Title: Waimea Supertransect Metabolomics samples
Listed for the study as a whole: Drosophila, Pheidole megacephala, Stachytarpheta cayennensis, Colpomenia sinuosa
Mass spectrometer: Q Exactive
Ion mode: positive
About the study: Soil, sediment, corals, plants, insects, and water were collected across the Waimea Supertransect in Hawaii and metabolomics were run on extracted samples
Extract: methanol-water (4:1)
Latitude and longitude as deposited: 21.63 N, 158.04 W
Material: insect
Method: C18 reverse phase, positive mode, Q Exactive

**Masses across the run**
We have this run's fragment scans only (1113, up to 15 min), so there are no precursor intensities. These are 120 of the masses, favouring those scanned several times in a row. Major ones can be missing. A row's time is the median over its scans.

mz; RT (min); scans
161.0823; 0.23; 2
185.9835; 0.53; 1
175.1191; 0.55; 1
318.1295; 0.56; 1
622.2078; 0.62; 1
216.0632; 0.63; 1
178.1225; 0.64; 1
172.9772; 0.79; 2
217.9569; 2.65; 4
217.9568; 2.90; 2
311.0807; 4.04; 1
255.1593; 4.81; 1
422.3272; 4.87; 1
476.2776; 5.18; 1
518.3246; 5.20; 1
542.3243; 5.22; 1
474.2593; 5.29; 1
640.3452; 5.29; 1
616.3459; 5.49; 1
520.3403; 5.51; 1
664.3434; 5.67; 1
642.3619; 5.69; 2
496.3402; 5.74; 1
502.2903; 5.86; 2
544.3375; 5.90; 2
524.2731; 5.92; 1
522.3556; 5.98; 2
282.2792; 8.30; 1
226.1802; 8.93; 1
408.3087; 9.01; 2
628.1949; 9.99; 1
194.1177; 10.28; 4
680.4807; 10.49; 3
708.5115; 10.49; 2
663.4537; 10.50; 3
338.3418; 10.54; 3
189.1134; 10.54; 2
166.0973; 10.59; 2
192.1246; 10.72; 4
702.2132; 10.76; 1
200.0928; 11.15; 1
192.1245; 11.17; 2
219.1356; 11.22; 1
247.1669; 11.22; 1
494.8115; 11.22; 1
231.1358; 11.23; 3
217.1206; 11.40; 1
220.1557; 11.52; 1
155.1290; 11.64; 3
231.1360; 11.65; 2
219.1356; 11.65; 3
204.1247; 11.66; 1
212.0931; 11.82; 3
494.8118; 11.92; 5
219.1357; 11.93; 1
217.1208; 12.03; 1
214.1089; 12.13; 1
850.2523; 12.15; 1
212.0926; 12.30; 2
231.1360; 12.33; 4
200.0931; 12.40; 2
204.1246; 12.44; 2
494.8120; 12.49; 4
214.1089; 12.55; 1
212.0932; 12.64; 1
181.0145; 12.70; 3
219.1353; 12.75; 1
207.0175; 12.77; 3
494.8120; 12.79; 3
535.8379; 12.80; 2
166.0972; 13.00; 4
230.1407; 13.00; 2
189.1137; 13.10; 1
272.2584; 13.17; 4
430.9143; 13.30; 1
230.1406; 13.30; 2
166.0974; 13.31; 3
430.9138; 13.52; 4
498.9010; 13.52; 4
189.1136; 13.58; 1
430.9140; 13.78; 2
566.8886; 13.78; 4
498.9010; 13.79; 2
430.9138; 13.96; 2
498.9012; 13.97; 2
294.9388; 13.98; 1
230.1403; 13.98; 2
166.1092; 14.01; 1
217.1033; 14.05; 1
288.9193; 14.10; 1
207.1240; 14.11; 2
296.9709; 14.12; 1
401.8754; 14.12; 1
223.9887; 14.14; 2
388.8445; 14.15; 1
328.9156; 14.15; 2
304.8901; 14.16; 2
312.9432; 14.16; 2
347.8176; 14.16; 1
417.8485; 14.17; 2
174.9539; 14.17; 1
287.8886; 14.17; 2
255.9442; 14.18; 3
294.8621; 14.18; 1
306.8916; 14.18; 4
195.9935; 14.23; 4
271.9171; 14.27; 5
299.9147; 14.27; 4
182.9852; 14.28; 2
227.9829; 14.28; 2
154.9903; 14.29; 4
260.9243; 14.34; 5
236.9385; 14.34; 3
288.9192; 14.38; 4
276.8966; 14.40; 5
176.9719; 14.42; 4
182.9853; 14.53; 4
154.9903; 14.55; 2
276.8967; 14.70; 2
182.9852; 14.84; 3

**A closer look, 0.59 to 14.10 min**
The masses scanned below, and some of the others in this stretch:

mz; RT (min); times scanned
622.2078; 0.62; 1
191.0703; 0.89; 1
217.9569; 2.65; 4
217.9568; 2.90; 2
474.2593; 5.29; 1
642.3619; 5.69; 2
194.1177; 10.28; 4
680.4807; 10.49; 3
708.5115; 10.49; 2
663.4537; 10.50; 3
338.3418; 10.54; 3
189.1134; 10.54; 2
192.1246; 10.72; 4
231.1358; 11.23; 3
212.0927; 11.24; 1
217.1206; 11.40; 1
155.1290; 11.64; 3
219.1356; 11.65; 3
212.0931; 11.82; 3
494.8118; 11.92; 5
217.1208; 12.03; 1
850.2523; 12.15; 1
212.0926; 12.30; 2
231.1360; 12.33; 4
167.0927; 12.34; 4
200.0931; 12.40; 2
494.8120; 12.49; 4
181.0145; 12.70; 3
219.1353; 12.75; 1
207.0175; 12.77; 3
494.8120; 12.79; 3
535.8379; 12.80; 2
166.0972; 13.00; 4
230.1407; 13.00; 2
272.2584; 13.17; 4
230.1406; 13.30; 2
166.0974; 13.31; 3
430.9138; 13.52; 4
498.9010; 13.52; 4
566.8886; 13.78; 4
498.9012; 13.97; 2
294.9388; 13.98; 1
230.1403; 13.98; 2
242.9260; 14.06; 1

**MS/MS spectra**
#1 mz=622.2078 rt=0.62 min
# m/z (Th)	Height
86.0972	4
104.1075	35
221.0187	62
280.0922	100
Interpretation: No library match. Formula candidates: C20H42NNaO17P+, score 0.21. Low-mass fragments fit 104.1075 C5H14NO+.

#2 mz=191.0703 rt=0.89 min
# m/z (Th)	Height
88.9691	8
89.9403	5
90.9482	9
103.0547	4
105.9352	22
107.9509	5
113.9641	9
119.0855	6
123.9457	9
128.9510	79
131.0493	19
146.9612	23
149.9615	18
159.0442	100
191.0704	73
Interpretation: Ion formula C11H11O3+; adduct and structure open.

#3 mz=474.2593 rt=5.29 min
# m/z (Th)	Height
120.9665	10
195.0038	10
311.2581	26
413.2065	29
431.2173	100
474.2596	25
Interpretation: Tentatively the lipid LPE 16:1 (C21H42NO7P, [M+Na]+).
Annotated peaks:
- 195.0038: C3H9NaO6P+
- 413.2065: C19H35NaO6P+ loss of C2H7NO
- 431.2173: C19H37NaO7P+ loss of C2H5N
- 474.2596: C21H42NNaO7P+ (precursor)

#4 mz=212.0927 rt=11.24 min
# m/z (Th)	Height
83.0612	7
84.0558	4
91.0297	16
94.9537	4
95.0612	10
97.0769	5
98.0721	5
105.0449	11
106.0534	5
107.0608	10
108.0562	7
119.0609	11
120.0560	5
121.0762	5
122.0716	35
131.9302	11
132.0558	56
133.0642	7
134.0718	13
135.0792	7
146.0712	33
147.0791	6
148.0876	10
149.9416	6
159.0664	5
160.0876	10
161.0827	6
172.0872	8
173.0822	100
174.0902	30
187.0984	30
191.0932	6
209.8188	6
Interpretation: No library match. Formula candidates: C11H10N5+, score 0.31. Low-mass fragments fit 161.0827 C8H9N4+, 160.0876 C9H10N3+, 148.0876 C8H10N3+, 134.0718 C7H8N3+, 132.0558 C7H6N3+, 122.0716 C6H8N3+, 121.0762 C7H9N2+, 120.0560 C6H6N3+, 119.0609 C7H7N2+, 108.0562 C5H6N3+, 107.0608 C6H7N2+, 105.0449 C6H5N2+, 95.0612 C5H7N2+, 91.0297 C5H3N2+, 83.0612 C4H7N2+.

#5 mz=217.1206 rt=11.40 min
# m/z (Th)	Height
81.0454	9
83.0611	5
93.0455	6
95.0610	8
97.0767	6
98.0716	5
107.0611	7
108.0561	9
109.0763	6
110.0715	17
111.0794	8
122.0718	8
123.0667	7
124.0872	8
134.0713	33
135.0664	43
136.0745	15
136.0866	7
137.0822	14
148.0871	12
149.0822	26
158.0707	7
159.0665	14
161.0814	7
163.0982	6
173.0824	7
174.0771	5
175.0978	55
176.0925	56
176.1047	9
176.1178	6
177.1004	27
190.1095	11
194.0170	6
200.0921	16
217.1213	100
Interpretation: Best ion formula, uncertain: C10H13N6+.
Annotated peaks:
- 81.0454: C4H5N2+ loss of C6H8N4
- 83.0611: C4H7N2+ loss of C6H6N4
- 93.0455: C5H5N2+ loss of C5H8N4
- 95.0610: C5H7N2+ loss of C5H6N4
- 97.0767: C5H9N2+ loss of C5H4N4
- 98.0716: C4H8N3+ loss of C6H5N3
- 107.0611: C6H7N2+ loss of C4H6N4
- 108.0561: C5H6N3+ loss of C5H7N3
- 109.0763: C6H9N2+ loss of C4H4N4
- 110.0715: C5H8N3+ loss of C5H5N3
- 122.0718: C6H8N3+ loss of C4H5N3
- 123.0667: C5H7N4+ loss of C5H6N2
- 124.0872: C6H10N3+ loss of C4H3N3
- 134.0713: C7H8N3+ loss of C3H5N3
- 135.0664: C6H7N4+ loss of C4H6N2
- 136.0745: C6H8N4+•
- 136.0866: C7H10N3+ loss of C3H3N3
- 137.0822: C6H9N4+ loss of C4H4N2
- 148.0871: C8H10N3+ loss of C2H3N3
- 149.0822: C7H9N4+ loss of C3H4N2
- 159.0665: C8H7N4+ loss of C2H6N2
- 163.0982: C8H11N4+ loss of C2H2N2
- 173.0824: C9H9N4+ loss of CH4N2
- 175.0978: C9H11N4+ loss of CH2N2
- 190.1095: C9H12N5+ loss of HCN
- 217.1213: C10H13N6+ (precursor)

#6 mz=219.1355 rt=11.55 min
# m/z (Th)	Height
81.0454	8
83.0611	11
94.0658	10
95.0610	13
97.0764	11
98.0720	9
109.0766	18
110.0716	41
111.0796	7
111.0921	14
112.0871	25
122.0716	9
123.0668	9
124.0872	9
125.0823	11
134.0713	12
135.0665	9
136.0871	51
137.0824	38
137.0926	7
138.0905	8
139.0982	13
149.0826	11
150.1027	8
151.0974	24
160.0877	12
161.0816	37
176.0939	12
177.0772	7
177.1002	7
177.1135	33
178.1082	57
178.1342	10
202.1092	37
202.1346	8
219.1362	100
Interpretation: Best ion formula, uncertain: C10H15N6+.
Annotated peaks:
- 81.0454: C4H5N2+ loss of C6H10N4
- 83.0611: C4H7N2+ loss of C6H8N4
- 94.0658: C6H8N+ loss of C4H7N5
- 95.0610: C5H7N2+ loss of C5H8N4
- 97.0764: C5H9N2+ loss of C5H6N4
- 98.0720: C4H8N3+ loss of C6H7N3
- 109.0766: C6H9N2+ loss of C4H6N4
- 110.0716: C5H8N3+ loss of C5H7N3
- 111.0921: C6H11N2+ loss of C4H4N4
- 112.0871: C5H10N3+ loss of C5H5N3
- 122.0716: C6H8N3+ loss of C4H7N3
- 123.0668: C5H7N4+ loss of C5H8N2
- 124.0872: C6H10N3+ loss of C4H5N3
- 125.0823: C5H9N4+ loss of C5H6N2
- 134.0713: C7H8N3+ loss of C3H7N3
- 135.0665: C6H7N4+ loss of C4H8N2
- 136.0871: C7H10N3+ loss of C3H5N3
- 137.0824: C6H9N4+ loss of C4H6N2
- 139.0982: C6H11N4+ loss of C4H4N2
- 149.0826: C7H9N4+ loss of C3H6N2
- 150.1027: C8H12N3+ loss of C2H3N3
- 160.0877: C9H10N3+ loss of CH5N3
- 176.0939: C8H10N5+ loss of C2H5N
- 202.1092: C10H12N5+ loss of NH3
- 219.1362: C10H15N6+ (precursor)

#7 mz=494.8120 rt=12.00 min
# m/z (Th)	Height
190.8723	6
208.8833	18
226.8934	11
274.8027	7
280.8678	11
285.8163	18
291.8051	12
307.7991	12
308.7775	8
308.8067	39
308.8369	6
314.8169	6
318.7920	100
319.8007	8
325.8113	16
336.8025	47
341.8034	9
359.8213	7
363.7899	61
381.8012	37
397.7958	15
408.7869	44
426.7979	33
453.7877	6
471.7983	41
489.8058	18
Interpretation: Reads as inorganic or metal-containing ion.

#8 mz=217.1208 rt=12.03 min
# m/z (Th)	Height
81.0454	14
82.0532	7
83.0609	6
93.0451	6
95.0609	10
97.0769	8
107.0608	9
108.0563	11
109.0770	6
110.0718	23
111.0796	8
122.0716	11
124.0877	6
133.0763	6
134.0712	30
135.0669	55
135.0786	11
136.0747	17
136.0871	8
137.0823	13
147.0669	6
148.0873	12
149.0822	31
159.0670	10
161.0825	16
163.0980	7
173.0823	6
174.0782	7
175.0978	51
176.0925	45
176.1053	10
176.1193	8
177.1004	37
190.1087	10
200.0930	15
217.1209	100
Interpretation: Best ion formula, uncertain: C10H13N6+.
Annotated peaks:
- 81.0454: C4H5N2+ loss of C6H8N4
- 83.0609: C4H7N2+ loss of C6H6N4
- 93.0451: C5H5N2+ loss of C5H8N4
- 95.0609: C5H7N2+ loss of C5H6N4
- 97.0769: C5H9N2+ loss of C5H4N4
- 107.0608: C6H7N2+ loss of C4H6N4
- 108.0563: C5H6N3+ loss of C5H7N3
- 109.0770: C6H9N2+ loss of C4H4N4
- 110.0718: C5H8N3+ loss of C5H5N3
- 122.0716: C6H8N3+ loss of C4H5N3
- 124.0877: C6H10N3+ loss of C4H3N3
- 133.0763: C8H9N2+ loss of C2H4N4
- 134.0712: C7H8N3+ loss of C3H5N3
- 135.0669: C6H7N4+ loss of C4H6N2
- 136.0747: C6H8N4+•
- 136.0871: C7H10N3+ loss of C3H3N3
- 137.0823: C6H9N4+ loss of C4H4N2
- 147.0669: C7H7N4+ loss of C3H6N2
- 148.0873: C8H10N3+ loss of C2H3N3
- 149.0822: C7H9N4+ loss of C3H4N2
- 159.0670: C8H7N4+ loss of C2H6N2
- 161.0825: C8H9N4+ loss of C2H4N2
- 163.0980: C8H11N4+ loss of C2H2N2
- 173.0823: C9H9N4+ loss of CH4N2
- 174.0782: C8H8N5+ loss of C2H5N
- 175.0978: C9H11N4+ loss of CH2N2
- 190.1087: C9H12N5+ loss of HCN
- 200.0930: C10H10N5+ loss of NH3
- 217.1209: C10H13N6+ (precursor)

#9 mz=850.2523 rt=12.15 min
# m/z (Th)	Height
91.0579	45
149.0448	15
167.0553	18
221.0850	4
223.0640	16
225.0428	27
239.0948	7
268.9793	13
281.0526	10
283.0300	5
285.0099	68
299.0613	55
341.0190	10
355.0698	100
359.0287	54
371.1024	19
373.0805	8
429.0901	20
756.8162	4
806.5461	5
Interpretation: Reads as siloxane background ion.

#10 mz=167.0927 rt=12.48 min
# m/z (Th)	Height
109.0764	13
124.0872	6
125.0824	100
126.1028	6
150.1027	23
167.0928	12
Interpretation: C7H11N4O+; most likely C7H10N4O as [M+H]+. No structure assigned. Likely class: Organonitrogen compounds.
Structure candidates for C7H10N4O [M+H]+, most likely first:
- CC(=O)Nc1nc(C)nc(C)n1 (in silico): 9%
- CC(=O)Nc1nnc(C)c(C)n1 (in silico): 5%
- N-(4-amino-2-methylpyrimidin-5-yl)acetamide, CC(=O)Nc1cnc(C)nc1N: 4%
- something else: 82%
Annotated peaks:
- 109.0764: C6H9N2+ loss of CH2N2O
- 124.0872: C6H10N3+ loss of HNCO
- 125.0824: C5H9N4+ loss of C2H2O
- 167.0928: C7H11N4O+ (precursor)

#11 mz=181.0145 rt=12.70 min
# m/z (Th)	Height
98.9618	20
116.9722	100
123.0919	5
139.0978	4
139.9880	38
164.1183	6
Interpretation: Reads as inorganic or metal-containing ion.

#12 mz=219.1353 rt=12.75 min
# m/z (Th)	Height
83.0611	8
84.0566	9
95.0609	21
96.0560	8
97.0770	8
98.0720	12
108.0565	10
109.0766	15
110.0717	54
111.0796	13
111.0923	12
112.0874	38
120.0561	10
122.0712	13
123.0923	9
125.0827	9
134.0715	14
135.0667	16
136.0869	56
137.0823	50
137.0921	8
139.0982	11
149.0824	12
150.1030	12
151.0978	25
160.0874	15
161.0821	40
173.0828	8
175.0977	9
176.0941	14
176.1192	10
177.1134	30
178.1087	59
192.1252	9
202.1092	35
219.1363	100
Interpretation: Best ion formula, uncertain: C10H15N6+.
Annotated peaks:
- 83.0611: C4H7N2+ loss of C6H8N4
- 84.0566: C3H6N3+ loss of C7H9N3
- 95.0609: C5H7N2+ loss of C5H8N4
- 96.0560: C4H6N3+ loss of C6H9N3
- 97.0770: C5H9N2+ loss of C5H6N4
- 98.0720: C4H8N3+ loss of C6H7N3
- 108.0565: C5H6N3+ loss of C5H9N3
- 109.0766: C6H9N2+ loss of C4H6N4
- 110.0717: C5H8N3+ loss of C5H7N3
- 111.0923: C6H11N2+ loss of C4H4N4
- 112.0874: C5H10N3+ loss of C5H5N3
- 120.0561: C6H6N3+ loss of C4H9N3
- 122.0712: C6H8N3+ loss of C4H7N3
- 123.0923: C7H11N2+ loss of C3H4N4
- 125.0827: C5H9N4+ loss of C5H6N2
- 134.0715: C7H8N3+ loss of C3H7N3
- 135.0667: C6H7N4+ loss of C4H8N2
- 136.0869: C7H10N3+ loss of C3H5N3
- 137.0823: C6H9N4+ loss of C4H6N2
- 139.0982: C6H11N4+ loss of C4H4N2
- 149.0824: C7H9N4+ loss of C3H6N2
- 150.1030: C8H12N3+ loss of C2H3N3
- 151.0978: C7H11N4+ loss of C3H4N2
- 160.0874: C9H10N3+ loss of CH5N3
- 161.0821: C8H9N4+ loss of C2H6N2
- 173.0828: C9H9N4+ loss of CH6N2
- 175.0977: C9H11N4+ loss of CH4N2
- 176.0941: C8H10N5+ loss of C2H5N
- 178.1087: C8H12N5+ loss of C2H3N
- 192.1252: C9H14N5+ loss of HCN
- 202.1092: C10H12N5+ loss of NH3
- 219.1363: C10H15N6+ (precursor)

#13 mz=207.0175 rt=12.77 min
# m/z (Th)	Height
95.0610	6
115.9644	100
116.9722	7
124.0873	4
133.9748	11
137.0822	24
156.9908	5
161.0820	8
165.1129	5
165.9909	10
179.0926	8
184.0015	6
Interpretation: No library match. Formula: undetermined. Low-mass fragments fit 95.0610 C5H7N2+.

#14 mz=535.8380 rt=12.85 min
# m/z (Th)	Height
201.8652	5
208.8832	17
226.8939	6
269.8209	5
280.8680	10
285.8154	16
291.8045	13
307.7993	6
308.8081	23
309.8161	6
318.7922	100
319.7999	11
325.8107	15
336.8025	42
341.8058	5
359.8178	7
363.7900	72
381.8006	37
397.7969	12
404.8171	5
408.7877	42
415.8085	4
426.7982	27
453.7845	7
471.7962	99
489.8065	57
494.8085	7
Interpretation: Reads as inorganic or metal-containing ion.

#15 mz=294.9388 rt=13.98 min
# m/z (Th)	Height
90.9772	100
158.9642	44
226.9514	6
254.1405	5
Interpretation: Reads as salt cluster ion.

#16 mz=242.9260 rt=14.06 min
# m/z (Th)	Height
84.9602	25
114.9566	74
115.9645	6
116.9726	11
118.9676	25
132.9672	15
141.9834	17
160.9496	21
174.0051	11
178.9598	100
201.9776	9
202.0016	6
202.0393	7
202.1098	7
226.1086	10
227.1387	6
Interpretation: Reads as inorganic or metal-containing ion.

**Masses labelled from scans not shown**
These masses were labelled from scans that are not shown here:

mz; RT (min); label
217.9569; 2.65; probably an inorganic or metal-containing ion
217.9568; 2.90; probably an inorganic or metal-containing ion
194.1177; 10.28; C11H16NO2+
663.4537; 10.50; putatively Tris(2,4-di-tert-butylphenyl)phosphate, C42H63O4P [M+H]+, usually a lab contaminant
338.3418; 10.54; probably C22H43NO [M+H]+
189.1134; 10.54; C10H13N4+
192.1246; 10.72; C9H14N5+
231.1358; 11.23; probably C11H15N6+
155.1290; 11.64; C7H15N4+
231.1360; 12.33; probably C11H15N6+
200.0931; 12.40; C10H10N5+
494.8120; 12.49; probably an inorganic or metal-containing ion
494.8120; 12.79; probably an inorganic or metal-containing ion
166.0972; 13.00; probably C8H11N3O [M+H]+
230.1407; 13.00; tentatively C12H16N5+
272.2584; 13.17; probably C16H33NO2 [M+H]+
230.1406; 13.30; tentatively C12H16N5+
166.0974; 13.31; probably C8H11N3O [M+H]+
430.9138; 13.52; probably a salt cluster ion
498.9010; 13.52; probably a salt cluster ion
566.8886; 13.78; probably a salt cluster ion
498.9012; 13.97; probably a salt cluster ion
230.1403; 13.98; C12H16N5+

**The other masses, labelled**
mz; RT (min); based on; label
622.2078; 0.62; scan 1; unknown
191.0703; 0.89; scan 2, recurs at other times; probably C11H11O3+ (perhaps background, or a peak's tail)
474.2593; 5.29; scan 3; tentatively LPE 16:1, C21H42NO7P [M+Na]+
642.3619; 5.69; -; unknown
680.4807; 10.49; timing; probably [M+NH4]+ of the molecule that gives 663.4537 (putatively Tris(2,4-di-tert-butylphenyl)phosphate), usually a lab contaminant
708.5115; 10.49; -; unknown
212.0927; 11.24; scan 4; unknown
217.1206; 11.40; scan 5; tentatively C10H13N6+
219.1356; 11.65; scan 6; tentatively C10H15N6+
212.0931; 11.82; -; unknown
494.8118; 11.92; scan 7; probably an inorganic or metal-containing ion
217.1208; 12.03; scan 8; tentatively C10H13N6+
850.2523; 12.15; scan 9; probably a siloxane background ion
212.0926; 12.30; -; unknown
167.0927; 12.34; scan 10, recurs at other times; probably C7H10N4O [M+H]+ (perhaps background, or a peak's tail)
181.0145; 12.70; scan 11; probably an inorganic or metal-containing ion
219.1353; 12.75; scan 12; tentatively C10H15N6+
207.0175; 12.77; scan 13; unknown
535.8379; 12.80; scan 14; probably an inorganic or metal-containing ion
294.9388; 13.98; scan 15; probably a salt cluster ion
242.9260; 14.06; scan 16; probably an inorganic or metal-containing ion

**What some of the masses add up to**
- At 10.50 min, 2 masses probably come from one molecule, putatively Tris(2,4-di-tert-butylphenyl)phosphate (C42H63O4P), usually a lab contaminant: 663.4537 [M+H]+ and 680.4807 [M+NH4]+.